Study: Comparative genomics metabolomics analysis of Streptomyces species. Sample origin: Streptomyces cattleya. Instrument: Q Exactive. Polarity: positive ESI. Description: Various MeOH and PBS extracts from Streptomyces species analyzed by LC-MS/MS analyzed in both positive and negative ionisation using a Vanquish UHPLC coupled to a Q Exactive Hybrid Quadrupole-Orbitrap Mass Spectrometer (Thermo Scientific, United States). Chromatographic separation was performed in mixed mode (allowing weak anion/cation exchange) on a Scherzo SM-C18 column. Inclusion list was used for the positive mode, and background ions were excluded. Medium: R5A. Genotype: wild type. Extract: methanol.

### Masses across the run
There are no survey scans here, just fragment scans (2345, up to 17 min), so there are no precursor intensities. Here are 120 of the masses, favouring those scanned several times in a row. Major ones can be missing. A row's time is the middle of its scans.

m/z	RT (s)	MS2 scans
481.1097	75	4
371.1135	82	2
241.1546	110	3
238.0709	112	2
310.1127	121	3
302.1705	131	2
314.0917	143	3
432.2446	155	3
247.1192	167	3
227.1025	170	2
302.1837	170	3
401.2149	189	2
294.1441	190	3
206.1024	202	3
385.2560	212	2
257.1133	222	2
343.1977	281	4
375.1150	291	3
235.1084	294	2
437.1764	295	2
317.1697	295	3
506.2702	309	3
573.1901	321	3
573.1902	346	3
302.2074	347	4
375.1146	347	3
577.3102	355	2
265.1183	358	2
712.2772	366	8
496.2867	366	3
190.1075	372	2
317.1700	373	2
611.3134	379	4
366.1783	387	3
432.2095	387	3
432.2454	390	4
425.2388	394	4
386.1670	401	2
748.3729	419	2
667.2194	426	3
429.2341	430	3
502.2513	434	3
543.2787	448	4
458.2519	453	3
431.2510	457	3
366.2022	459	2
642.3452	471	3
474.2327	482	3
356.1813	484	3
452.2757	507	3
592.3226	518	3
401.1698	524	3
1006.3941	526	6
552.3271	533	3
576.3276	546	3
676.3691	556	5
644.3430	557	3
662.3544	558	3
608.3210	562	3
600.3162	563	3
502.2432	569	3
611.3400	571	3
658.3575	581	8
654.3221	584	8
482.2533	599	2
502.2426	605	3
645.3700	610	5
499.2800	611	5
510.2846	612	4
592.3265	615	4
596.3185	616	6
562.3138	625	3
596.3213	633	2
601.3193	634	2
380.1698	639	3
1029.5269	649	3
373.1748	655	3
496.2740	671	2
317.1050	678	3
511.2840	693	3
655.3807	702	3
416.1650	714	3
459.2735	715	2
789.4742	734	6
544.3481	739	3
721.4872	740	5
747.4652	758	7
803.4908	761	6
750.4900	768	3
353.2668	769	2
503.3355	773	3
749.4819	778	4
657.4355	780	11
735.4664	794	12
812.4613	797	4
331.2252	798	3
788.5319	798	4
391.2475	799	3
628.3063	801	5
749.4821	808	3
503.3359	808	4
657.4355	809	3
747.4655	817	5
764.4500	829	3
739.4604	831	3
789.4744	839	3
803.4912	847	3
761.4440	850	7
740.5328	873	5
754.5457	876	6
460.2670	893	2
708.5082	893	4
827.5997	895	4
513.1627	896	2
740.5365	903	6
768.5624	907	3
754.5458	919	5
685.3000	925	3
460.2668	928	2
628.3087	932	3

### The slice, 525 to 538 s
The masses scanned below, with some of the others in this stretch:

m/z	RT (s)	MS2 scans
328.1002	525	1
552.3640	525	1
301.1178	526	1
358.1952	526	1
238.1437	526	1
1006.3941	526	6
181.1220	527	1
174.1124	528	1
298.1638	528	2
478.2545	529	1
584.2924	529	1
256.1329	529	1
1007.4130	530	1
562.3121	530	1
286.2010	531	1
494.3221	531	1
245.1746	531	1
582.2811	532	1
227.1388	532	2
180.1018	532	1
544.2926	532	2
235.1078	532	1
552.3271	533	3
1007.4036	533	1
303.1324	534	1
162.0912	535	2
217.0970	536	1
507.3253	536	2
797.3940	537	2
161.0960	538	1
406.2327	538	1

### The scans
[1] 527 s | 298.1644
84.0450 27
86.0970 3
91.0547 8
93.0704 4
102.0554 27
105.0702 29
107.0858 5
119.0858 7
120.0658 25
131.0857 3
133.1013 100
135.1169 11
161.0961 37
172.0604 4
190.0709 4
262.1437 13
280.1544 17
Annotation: Composition C15H24NO5+; not identified further.
Peak formulas, by exact mass:
  84.0450 C4H6NO+
  91.0547 C7H7+
  93.0704 C7H9+
  102.0554 C4H8NO2+ (loss of C11H16O3)
  105.0702 C8H9+ (loss of C7H15NO5)
  107.0858 C8H11+ (loss of C7H13NO5)
  119.0858 C9H11+ (loss of C6H13NO5)
  120.0658 C4H10NO3+ (loss of C11H14O2)
  133.1013 C10H13+ (loss of C5H11NO5)
  135.1169 C10H15+ (loss of C5H9NO5)
  161.0961 C11H13O+ (loss of C4H11NO4)
  172.0604 C7H10NO4+ (loss of C8H14O)
  262.1437 C15H20NO3+ (loss of 2 H2O)
  280.1544 C15H22NO4+ (loss of H2O)

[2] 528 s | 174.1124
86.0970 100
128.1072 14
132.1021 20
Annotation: Tentatively N-acetyl-l-leucine, CC(=O)NC(CC(C)C)C(=O)O or a related isomer (C8H15NO3, [M+H]+).
Peak formulas, by exact mass:
  86.0970 C5H12N+ (loss of C3H4O3)
  128.1072 C7H14NO+ (loss of CH2O2)
  132.1021 C6H14NO2+ (loss of C2H2O)

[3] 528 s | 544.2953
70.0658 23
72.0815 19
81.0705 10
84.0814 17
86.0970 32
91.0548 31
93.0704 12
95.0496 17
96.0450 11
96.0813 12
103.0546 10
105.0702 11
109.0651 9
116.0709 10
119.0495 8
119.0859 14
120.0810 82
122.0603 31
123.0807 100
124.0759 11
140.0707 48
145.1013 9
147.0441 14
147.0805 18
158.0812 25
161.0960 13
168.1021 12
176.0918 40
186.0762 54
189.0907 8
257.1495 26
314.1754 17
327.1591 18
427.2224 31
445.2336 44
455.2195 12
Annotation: Small ions: 168.1021 C9H14NO2+, 161.0960 C11H13O+, 158.0812 C7H12NO3+, 145.1013 C11H13+, 140.0707 C7H10NO2+, 124.0759 C7H10NO+, 123.0807 C8H11O+, 122.0603 C7H8NO+, 120.0810 C8H10N+, 119.0859 C9H11+, 116.0709 C5H10NO2+, 109.0651 C7H9O+, 105.0702 C8H9+, 103.0546 C8H7+, 96.0813 C6H10N+, 96.0450 C5H6NO+, 95.0496 C6H7O+, 93.0704 C7H9+, 91.0548 C7H7+, 86.0970 C5H12N+, 84.0814 C5H10N+.

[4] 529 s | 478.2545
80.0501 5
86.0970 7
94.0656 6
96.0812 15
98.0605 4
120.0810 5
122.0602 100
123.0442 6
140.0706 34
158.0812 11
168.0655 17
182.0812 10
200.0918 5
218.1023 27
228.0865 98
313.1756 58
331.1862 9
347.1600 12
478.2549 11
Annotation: Likely formula C24H35N3O7 ([M+H]+, ion C24H36N3O7+).
Peak formulas, by exact mass:
  80.0501 C5H6N+
  86.0970 C5H12N+
  94.0656 C6H8N+
  96.0812 C6H10N+
  98.0605 C5H8NO+
  120.0810 C8H10N+
  122.0602 C7H8NO+
  123.0442 C7H7O2+
  140.0706 C7H10NO2+
  158.0812 C7H12NO3+
  168.0655 C8H10NO3+
  182.0812 C9H12NO3+
  200.0918 C9H14NO4+
  218.1023 C9H16NO5+
  228.0865 C10H14NO5+
  313.1756 C15H25N2O5+ (loss of C9H11NO2)
  331.1862 C15H27N2O6+ (loss of C9H9NO)
  347.1600 C18H23N2O5+ (loss of C6H13NO2)
  478.2549 C24H36N3O7+ precursor

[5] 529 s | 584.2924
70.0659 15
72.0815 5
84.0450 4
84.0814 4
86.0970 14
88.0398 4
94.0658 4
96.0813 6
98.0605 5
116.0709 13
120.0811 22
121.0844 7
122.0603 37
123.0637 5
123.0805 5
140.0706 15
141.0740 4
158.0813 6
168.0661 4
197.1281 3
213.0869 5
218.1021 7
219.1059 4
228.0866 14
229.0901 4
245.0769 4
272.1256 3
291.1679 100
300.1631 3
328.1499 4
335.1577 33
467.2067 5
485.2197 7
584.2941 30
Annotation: Likely formula C29H43N3O8 ([M+Na]+, ion C29H43N3NaO8+). This ion alone may not settle the call.
Peak formulas, by exact mass:
  70.0659 C4H8N+
  72.0815 C4H10N+
  84.0450 C4H6NO+
  84.0814 C5H10N+
  86.0970 C5H12N+
  96.0813 C6H10N+
  98.0605 C5H8NO+
  116.0709 C5H10NO2+
  120.0811 C8H10N+
  122.0603 C7H8NO+
  123.0805 C8H11O+
  140.0706 C7H10NO2+
  158.0813 C7H12NO3+
  213.0869 C9H13N2O4+
  218.1021 C9H16NO5+
  228.0866 C10H14NO5+
  291.1679 C14H24N2NaO3+
  335.1577 C15H24N2NaO5+
  467.2067 C27H31O7+
  584.2941 C29H43N3NaO8+ precursor

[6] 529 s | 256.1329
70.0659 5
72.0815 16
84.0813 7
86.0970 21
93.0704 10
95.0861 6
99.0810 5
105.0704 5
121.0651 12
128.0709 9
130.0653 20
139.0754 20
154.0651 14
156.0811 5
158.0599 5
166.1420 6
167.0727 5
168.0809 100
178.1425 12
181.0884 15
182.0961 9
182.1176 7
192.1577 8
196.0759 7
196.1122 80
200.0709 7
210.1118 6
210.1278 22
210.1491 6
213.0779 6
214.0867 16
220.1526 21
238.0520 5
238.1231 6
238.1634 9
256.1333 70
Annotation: Composition C16H18NO2+; not identified further.
Peak formulas, by exact mass:
  70.0659 C4H8N+ (loss of C12H10O2)
  72.0815 C4H10N+ (loss of C12H8O2)
  84.0813 C5H10N+ (loss of C11H8O2)
  86.0970 C5H12N+ (loss of C11H6O2)
  93.0704 C7H9+ (loss of C9H9NO2)
  95.0861 C7H11+ (loss of C9H7NO2)
  99.0810 C6H11O+ (loss of C10H7NO)
  105.0704 C8H9+ (loss of C8H9NO2)
  121.0651 C8H9O+ (loss of C8H9NO)
  128.0709 C6H10NO2+ (loss of C10H8)
  130.0653 C9H8N+ (loss of C7H10O2)
  139.0754 C8H11O2+ (loss of C8H7N)
  154.0651 C11H8N+ (loss of C5H10O2)
  156.0811 C11H10N+ (loss of C5H8O2)
  158.0599 C10H8NO+ (loss of C6H10O)
  168.0809 C12H10N+ (loss of C4H8O2)
  181.0884 C13H11N+•
  182.0961 C13H12N+ (loss of C3H6O2)
  196.0759 C13H10NO+ (loss of C3H8O)
  196.1122 C14H14N+ (loss of C2H4O2)
  200.0709 C12H10NO2+ (loss of C4H8)
  210.1278 C15H16N+ (loss of CH2O2)
  214.0867 C13H12NO2+ (loss of C3H6)
  238.1231 C16H16NO+ (loss of H2O)
  256.1333 C16H18NO2+ precursor

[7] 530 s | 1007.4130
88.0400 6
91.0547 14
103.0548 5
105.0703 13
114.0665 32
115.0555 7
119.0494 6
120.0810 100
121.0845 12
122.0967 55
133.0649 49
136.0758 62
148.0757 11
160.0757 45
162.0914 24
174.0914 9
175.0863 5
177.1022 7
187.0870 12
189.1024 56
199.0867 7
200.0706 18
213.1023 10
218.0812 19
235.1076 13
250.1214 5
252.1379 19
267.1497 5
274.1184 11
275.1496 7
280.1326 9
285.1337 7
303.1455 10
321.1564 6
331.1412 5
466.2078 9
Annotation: Small ions: 162.0914 C10H12NO+, 148.0757 C9H10NO+, 136.0758 C8H10NO+, 122.0967 C8H12N+, 120.0810 C8H10N+, 114.0665 C4H8N3O+, 105.0703 C8H9+, 103.0548 C8H7+, 91.0547 C7H7+.

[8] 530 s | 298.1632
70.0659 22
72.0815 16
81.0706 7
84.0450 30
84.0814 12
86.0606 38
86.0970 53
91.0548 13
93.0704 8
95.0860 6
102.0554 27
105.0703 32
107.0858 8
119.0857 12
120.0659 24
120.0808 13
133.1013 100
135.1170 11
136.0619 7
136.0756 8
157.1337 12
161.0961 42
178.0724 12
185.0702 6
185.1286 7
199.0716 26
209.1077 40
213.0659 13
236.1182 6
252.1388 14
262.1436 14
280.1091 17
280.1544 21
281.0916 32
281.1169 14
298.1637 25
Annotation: Tentative composition C13H25NNaO5+. This ion alone may not settle the call.
Peak formulas, by exact mass:
  70.0659 C4H8N+
  72.0815 C4H10N+
  81.0706 C6H9+
  84.0450 C4H6NO+
  84.0814 C5H10N+
  86.0606 C4H8NO+
  86.0970 C5H12N+
  91.0548 C7H7+
  93.0704 C7H9+
  95.0860 C7H11+
  102.0554 C4H8NO2+ (loss of C9H17NaO3)
  105.0703 C8H9+
  107.0858 C8H11+
  119.0857 C9H11+
  120.0659 C4H10NO3+ (loss of C9H15NaO2)
  120.0808 C8H10N+
  133.1013 C10H13+
  135.1170 C10H15+
  136.0756 C8H10NO+
  161.0961 C11H13O+
  298.1637 C13H25NNaO5+ precursor

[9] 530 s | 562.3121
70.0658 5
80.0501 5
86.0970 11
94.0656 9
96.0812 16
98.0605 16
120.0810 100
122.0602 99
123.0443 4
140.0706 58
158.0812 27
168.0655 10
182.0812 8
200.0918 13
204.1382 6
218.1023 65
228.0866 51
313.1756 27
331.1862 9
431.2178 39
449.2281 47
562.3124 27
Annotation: Elutes with scan 5, and together they fit one molecule, C29H43N3O8, as [M+Na]+ there and [M+H]+ here. Tentatively CCC(C)C(=O)NC(Cc1ccccc1)C(=O)OC(CC(=O)O)C1C(OC(C)=O)CCN1C(=O)C(N)C(C)CC or a related isomer (C29H43N3O8, [M+H]+).
Ranked candidates for C29H43N3O8 [M+H]+:
  CCC(C)C(=O)NC(Cc1ccccc1)C(=O)OC(CC(=O)O)C1C(OC(C)=O)CCN1C(=O)C(N)C(C)CC 0.26
  none of these 0.74
Peak formulas, by exact mass:
  70.0658 C4H8N+
  80.0501 C5H6N+
  86.0970 C5H12N+
  94.0656 C6H8N+
  96.0812 C6H10N+
  98.0605 C5H8NO+
  120.0810 C8H10N+
  122.0602 C7H8NO+
  140.0706 C7H10NO2+
  158.0812 C7H12NO3+
  168.0655 C8H10NO3+
  182.0812 C9H12NO3+
  200.0918 C9H14NO4+
  204.1382 C13H18NO+
  218.1023 C9H16NO5+
  228.0866 C10H14NO5+
  313.1756 C15H25N2O5+
  331.1862 C15H27N2O6+
  431.2178 C23H31N2O6+ (loss of C6H13NO2)
  449.2281 C23H33N2O7+ (loss of C6H11NO)
  562.3124 C29H44N3O8+ precursor

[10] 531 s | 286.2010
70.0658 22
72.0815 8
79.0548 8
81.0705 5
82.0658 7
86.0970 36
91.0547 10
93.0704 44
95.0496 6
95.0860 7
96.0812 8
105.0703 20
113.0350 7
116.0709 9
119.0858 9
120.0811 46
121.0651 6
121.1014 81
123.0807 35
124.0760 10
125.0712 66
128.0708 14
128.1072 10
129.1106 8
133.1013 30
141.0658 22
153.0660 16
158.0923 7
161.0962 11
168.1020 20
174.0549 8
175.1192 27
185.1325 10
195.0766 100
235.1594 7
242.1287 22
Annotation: Tentative composition C15H28NO4+.
Peak formulas, by exact mass:
  70.0658 C4H8N+
  72.0815 C4H10N+
  79.0548 C6H7+
  81.0705 C6H9+
  82.0658 C5H8N+
  86.0970 C5H12N+
  91.0547 C7H7+
  93.0704 C7H9+ (loss of C8H19NO4)
  95.0496 C6H7O+ (loss of C9H21NO3)
  95.0860 C7H11+ (loss of C8H17NO4)
  96.0812 C6H10N+ (loss of C9H18O4)
  105.0703 C8H9+
  116.0709 C5H10NO2+ (loss of C10H18O2)
  119.0858 C9H11+
  120.0811 C8H10N+
  121.0651 C8H9O+
  121.1014 C9H13+ (loss of C6H15NO4)
  123.0807 C8H11O+ (loss of C7H17NO3)
  124.0760 C7H10NO+ (loss of C8H18O3)
  128.0708 C6H10NO2+ (loss of C9H18O2)
  128.1072 C7H14NO+ (loss of C8H14O3)
  133.1013 C10H13+
  168.1020 C9H14NO2+ (loss of C6H14O2)
  185.1325 C14H17+

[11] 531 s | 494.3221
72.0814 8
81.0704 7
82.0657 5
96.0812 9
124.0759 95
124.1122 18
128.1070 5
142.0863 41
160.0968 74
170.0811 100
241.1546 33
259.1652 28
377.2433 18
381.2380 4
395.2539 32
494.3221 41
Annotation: Candidate ion formulas, none certain: C26H44N3O6+ 0.54. Under C26H44N3O6+: peaks explained: 395.2539 C21H35N2O5+, 377.2433 C21H33N2O4+, 259.1652 C12H23N2O4+, 241.1546 C12H21N2O3+, 170.0811 C8H12NO3+, 160.0968 C7H14NO3+, 142.0863 C7H12NO2+, 128.1070 C7H14NO+, 124.1122 C8H14N+, 124.0759 C7H10NO+, 96.0812 C6H10N+, 82.0657 C5H8N+, 81.0704 C6H9+, 72.0814 C4H10N+.

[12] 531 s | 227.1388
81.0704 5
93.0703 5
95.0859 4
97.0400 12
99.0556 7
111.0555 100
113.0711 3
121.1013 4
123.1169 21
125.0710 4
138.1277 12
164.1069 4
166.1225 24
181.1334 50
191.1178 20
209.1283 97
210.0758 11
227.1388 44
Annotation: Likely formula C11H18N2O3 ([M+H]+, ion C11H19N2O3+).
Ranked candidates for C11H18N2O3 [M+H]+:
  CC1NC(=O)NC1CC1CC1CCC(=O)O 0.06
  3-(4-butyl-3-methyl-5-oxo-1H-pyrazol-4-yl)propanoic acid, CCCCC1(CCC(=O)O)C(=O)NN=C1C 0.03
  O=C(O)CCCCC1CCC2NC(=O)NC12 0.03
  none of these 0.88
Peak formulas, by exact mass:
  81.0704 C6H9+ (loss of C5H10N2O3)
  93.0703 C7H9+ (loss of C4H10N2O3)
  97.0400 C4H5N2O+ (loss of C7H14O2)
  99.0556 C4H7N2O+ (loss of C7H12O2)
  111.0555 C5H7N2O+ (loss of C6H12O2)
  121.1013 C9H13+ (loss of C2H6N2O3)
  123.1169 C9H15+ (loss of C2H4N2O3)
  125.0710 C6H9N2O+ (loss of C5H10O2)
  138.1277 C9H16N+ (loss of C2H3NO3)
  166.1225 C10H16NO+ (loss of CH3NO2)
  181.1334 C10H17N2O+ (loss of CH2O2)
  191.1178 C11H15N2O+ (loss of 2 H2O)
  209.1283 C11H17N2O2+ (loss of H2O)
  227.1388 C11H19N2O3+ precursor

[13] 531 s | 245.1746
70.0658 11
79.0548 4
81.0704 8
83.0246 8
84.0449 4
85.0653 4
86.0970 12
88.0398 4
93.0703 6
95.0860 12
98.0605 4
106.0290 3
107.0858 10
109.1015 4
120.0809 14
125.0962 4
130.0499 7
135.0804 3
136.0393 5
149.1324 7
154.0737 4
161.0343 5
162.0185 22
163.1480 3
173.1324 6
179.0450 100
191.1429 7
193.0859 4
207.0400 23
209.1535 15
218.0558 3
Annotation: Losses from the precursor: 2 H2O to 209.1535. Small ions: 120.0809 C8H10N+, 95.0860 C7H11+, 86.0970 C5H12N+, 81.0704 C6H9+.

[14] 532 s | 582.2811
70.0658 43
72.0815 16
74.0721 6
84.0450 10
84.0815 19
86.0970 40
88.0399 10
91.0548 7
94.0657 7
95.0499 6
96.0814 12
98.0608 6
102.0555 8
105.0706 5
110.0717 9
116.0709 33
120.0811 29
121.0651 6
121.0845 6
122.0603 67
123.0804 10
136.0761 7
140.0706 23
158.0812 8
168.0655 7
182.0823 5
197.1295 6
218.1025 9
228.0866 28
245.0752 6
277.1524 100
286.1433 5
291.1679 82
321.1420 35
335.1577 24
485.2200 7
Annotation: Small ions: 168.0655 C8H10NO3+, 158.0812 C7H12NO3+, 140.0706 C7H10NO2+, 136.0761 C8H10NO+, 123.0804 C8H11O+, 122.0603 C7H8NO+, 121.0651 C8H9O+, 120.0811 C8H10N+, 116.0709 C5H10NO2+, 110.0717 C5H8N3+, 102.0555 C4H8NO2+, 96.0814 C6H10N+, 94.0657 C6H8N+, 91.0548 C7H7+, 88.0399 C3H6NO2+, 86.0970 C5H12N+, 84.0450 C4H6NO+. Candidate ion formulas, none certain: C31H40N3O8+ 0.23.

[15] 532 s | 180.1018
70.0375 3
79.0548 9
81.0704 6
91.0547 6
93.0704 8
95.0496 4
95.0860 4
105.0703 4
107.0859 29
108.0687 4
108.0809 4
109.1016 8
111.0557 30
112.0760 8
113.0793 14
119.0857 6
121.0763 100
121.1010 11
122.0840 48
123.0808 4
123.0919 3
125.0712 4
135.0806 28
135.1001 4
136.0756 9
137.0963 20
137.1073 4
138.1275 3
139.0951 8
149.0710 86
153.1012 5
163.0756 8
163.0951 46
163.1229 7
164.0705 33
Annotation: Tentative composition C10H14NO2+. Much of the strong signal is not assigned to this ion.

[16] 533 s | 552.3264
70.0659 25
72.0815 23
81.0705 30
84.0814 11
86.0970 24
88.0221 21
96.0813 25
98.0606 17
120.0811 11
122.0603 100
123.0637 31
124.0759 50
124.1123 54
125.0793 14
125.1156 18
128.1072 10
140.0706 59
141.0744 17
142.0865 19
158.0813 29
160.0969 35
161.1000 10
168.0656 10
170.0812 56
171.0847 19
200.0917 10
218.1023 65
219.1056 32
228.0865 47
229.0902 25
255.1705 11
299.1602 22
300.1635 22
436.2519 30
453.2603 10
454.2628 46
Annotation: Small ions: 170.0812 C8H12NO3+, 168.0656 C8H10NO3+, 160.0969 C7H14NO3+, 158.0813 C7H12NO3+, 142.0865 C7H12NO2+, 140.0706 C7H10NO2+, 128.1072 C7H14NO+, 124.1123 C8H14N+, 124.0759 C7H10NO+, 122.0603 C7H8NO+, 120.0811 C8H10N+, 98.0606 C5H8NO+, 96.0813 C6H10N+, 86.0970 C5H12N+, 84.0814 C5H10N+, 81.0705 C6H9+.

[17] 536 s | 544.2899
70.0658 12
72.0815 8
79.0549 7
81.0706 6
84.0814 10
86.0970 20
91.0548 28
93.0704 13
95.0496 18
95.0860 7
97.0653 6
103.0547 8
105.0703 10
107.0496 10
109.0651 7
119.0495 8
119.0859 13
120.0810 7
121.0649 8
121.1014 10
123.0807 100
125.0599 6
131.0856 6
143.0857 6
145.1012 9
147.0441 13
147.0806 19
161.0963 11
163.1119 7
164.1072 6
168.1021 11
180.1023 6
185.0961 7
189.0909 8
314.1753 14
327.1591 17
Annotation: Composition C30H42NO8+; not identified further.
Peak formulas, by exact mass:
  70.0658 C4H8N+
  72.0815 C4H10N+
  79.0549 C6H7+
  81.0706 C6H9+
  84.0814 C5H10N+
  86.0970 C5H12N+
  91.0548 C7H7+
  93.0704 C7H9+
  95.0496 C6H7O+
  95.0860 C7H11+
  97.0653 C6H9O+
  103.0547 C8H7+
  105.0703 C8H9+
  107.0496 C7H7O+
  109.0651 C7H9O+
  119.0495 C8H7O+
  119.0859 C9H11+
  120.0810 C8H10N+
  121.0649 C8H9O+
  121.1014 C9H13+
  123.0807 C8H11O+
  125.0599 C7H9O2+
  131.0856 C10H11+
  143.0857 C11H11+
  145.1012 C11H13+
  147.0441 C9H7O2+
  147.0806 C10H11O+
  161.0963 C11H13O+
  163.1119 C11H15O+
  164.1072 C10H14NO+
  168.1021 C9H14NO2+
  180.1023 C10H14NO2+
  185.0961 C13H13O+
  189.0909 C12H13O2+
  314.1753 C19H24NO3+
  327.1591 C20H23O4+

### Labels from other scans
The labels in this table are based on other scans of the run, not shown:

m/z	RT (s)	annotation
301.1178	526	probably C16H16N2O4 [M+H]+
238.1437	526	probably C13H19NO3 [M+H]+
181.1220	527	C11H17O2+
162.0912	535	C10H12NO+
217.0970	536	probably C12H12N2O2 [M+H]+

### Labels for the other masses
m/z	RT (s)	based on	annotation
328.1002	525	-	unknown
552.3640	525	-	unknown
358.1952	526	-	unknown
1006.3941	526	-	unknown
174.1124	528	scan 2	tentatively N-acetyl-l-leucine or an isomer, C8H15NO3 [M+H]+
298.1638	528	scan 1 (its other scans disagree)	C15H24NO5+
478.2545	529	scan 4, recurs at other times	probably C24H35N3O7 [M+H]+ (perhaps background, or a peak's tail)
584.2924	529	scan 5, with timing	probably [M+Na]+ of the molecule that gives 562.3121 (C29H43N3O8)
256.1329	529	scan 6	C16H18NO2+
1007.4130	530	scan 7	unknown
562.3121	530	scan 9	tentatively CCC(C)C(=O)NC(Cc1ccccc1)C(=O)OC(CC(=O)O)C1C(OC(C)=O)CCN1C(=O)C(N)C(C)CC or an isomer, C29H43N3O8 [M+H]+
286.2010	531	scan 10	tentatively C15H28NO4+
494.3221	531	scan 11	unknown
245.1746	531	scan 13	unknown
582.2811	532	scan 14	unknown
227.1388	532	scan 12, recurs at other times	probably C11H18N2O3 [M+H]+ (perhaps background, or a peak's tail)
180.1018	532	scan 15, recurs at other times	tentatively C10H14NO2+ (the spectrum may be mixed) (perhaps background, or a peak's tail)
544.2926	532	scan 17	C30H42NO8+
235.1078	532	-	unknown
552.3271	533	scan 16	unknown
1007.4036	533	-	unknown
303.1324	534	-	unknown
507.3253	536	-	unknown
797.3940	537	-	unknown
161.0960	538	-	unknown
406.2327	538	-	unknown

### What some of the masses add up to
- At 530 s, 2 masses probably come from one molecule, tentatively CCC(C)C(=O)NC(Cc1ccccc1)C(=O)OC(CC(=O)O)C1C(OC(C)=O)CCN1C(=O)C(N)C(C)CC or an isomer (C29H43N3O8): 562.3121 [M+H]+ and 584.2924 [M+Na]+.